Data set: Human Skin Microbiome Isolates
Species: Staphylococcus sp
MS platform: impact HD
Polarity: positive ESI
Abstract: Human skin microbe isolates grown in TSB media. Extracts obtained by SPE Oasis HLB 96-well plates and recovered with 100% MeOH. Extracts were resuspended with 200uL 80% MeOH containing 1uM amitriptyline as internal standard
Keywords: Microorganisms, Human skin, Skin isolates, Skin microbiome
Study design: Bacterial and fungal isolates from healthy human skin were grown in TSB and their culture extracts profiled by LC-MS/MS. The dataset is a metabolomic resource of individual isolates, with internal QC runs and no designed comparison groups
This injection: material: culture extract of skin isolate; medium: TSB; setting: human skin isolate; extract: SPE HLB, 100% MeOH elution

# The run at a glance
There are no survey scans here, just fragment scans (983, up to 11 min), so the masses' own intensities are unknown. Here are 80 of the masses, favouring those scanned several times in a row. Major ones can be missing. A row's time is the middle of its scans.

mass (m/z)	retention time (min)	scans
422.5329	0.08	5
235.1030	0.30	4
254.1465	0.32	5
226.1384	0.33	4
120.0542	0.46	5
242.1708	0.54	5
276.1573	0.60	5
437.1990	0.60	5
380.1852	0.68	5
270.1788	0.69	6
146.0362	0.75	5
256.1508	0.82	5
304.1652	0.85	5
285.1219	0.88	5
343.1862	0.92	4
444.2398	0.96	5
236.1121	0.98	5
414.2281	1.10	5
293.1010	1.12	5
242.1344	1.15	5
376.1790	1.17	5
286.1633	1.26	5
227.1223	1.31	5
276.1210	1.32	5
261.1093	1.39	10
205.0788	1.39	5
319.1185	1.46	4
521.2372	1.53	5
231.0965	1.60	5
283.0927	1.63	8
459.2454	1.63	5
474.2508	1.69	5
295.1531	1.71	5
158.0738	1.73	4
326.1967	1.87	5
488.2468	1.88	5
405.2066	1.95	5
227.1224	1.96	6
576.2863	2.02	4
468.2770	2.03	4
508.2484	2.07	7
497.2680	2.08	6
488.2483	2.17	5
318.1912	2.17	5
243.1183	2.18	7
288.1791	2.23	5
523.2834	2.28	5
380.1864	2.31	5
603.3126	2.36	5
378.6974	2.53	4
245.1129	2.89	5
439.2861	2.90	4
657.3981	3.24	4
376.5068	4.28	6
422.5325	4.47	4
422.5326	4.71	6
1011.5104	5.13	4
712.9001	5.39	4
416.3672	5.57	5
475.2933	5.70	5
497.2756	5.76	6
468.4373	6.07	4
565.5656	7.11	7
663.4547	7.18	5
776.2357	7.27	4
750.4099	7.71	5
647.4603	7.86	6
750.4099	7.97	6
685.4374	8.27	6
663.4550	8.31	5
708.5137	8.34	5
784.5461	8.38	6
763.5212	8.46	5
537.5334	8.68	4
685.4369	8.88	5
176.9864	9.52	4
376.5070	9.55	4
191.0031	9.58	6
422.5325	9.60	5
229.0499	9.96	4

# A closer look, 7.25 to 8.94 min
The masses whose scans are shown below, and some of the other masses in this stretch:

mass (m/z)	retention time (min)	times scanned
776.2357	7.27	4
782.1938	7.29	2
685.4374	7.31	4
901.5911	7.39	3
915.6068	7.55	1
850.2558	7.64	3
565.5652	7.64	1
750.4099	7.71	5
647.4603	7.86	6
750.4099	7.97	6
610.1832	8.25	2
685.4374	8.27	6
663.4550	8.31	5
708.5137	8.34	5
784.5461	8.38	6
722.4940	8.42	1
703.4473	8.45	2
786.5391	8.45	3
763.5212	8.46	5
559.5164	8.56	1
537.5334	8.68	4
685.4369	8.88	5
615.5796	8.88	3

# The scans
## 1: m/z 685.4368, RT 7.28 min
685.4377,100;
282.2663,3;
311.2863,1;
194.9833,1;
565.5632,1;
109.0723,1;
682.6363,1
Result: Ion formula probably C37H67O7P2+. This scan alone may not settle the call.

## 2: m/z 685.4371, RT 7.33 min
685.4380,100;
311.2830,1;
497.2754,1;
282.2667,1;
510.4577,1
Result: Ion formula probably C37H67O7P2+. This scan alone may not settle the call.

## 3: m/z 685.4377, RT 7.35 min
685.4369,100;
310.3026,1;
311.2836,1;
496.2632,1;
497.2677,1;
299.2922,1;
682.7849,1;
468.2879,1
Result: Ion formula probably C37H67O7P2+. This scan alone may not settle the call.

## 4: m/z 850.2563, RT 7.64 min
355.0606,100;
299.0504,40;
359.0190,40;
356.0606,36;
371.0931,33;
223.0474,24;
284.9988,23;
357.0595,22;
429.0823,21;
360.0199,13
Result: Ion formula probably C42H44NO18+. This ion alone may not settle the call. Estimated probability 0.78.
Assigned peaks: m/z 429.0823 C21H17O10+; m/z 357.0595 C18H13O8+; m/z 356.0606 C14H14NO10+; m/z 223.0474 C10H9NO5+•

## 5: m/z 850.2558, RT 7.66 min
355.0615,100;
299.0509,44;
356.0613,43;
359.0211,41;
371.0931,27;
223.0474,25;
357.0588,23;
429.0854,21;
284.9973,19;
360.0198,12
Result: Ion formula probably C42H44NO18+. This ion alone may not settle the call. Estimated probability 0.78.
Assigned peaks: m/z 429.0854 C24H15NO7+•; m/z 360.0198 C12H10NO12+; m/z 356.0613 C14H14NO10+; m/z 223.0474 C10H9NO5+•

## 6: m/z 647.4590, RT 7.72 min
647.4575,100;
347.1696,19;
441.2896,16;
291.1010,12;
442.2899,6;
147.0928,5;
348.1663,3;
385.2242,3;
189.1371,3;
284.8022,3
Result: Ion formula probably C42H64O3P+. This scan alone may not settle the call.

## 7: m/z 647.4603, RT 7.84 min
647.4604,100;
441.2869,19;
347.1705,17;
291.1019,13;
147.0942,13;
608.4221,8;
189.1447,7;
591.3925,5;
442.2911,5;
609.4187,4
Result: Ion formula probably C42H64O3P+. This spectrum alone may not be enough to confirm it.

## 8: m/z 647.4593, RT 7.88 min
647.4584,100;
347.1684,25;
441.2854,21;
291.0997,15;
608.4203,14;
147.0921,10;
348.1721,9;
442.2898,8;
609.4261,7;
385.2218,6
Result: Fragments with one fitting formula: 147.0921 C9H11N2+.

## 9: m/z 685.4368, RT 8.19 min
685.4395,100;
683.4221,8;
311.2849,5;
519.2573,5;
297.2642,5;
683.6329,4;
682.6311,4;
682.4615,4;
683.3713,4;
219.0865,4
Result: Ion formula C42H63NaO4P+; adduct and structure open. This ion alone may not settle the call.

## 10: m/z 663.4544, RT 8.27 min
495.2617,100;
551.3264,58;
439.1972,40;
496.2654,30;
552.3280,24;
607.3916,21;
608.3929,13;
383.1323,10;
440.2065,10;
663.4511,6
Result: Ion formula C42H64O4P+; adduct and structure open. This scan alone may not settle the call.

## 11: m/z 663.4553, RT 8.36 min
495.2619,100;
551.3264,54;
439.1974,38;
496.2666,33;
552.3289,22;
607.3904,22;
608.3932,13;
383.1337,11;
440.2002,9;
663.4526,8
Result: Ion formula C42H64O4P+; adduct and structure open. This scan alone may not settle the call.

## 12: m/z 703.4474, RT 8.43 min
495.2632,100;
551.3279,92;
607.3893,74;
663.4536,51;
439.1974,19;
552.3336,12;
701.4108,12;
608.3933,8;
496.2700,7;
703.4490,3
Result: Ion formula probably C42H65NaO5P+. Estimated probability 0.87.
Assigned peaks: m/z 703.4490 C42H65NaO5P+ (precursor); m/z 495.2632 C28H41NaO4P+

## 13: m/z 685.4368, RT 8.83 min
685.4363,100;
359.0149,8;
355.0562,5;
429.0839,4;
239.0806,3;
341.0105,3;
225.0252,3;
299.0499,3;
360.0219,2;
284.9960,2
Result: Ion formula probably C42H63NaO4P+. This ion alone may not settle the call.

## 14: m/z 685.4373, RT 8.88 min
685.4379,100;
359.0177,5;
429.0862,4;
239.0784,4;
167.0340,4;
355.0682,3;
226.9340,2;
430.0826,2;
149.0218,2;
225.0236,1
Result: Ion formula C42H63NaO4P+; adduct and structure open. This ion alone may not settle the call.

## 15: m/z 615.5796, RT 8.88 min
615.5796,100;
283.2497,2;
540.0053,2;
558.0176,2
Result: Reads as inorganic or metal-containing ion. This scan alone may not settle the call. Estimated probability 0.78.

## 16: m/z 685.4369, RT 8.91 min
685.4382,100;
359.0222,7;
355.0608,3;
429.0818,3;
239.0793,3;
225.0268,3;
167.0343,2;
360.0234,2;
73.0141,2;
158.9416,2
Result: Ion formula C42H63NaO4P+; adduct and structure open. This ion alone may not settle the call.

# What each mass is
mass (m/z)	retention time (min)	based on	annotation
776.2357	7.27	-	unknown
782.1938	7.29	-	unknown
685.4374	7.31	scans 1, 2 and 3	tentatively C37H67O7P2+
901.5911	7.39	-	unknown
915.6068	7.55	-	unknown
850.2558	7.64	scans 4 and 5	tentatively C42H44NO18+
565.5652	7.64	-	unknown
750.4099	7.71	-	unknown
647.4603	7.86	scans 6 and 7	tentatively C42H64O3P+
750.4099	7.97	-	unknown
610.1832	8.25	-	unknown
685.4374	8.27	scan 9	probably C42H63NaO4P+
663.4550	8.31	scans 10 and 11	probably C42H64O4P+
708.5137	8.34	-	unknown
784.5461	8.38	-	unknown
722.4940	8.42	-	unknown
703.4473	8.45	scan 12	tentatively C42H65NaO5P+
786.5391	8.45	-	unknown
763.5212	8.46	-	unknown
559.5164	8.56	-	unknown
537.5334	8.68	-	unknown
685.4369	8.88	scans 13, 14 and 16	tentatively C42H63NaO4P+
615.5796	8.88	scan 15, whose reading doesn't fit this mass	unknown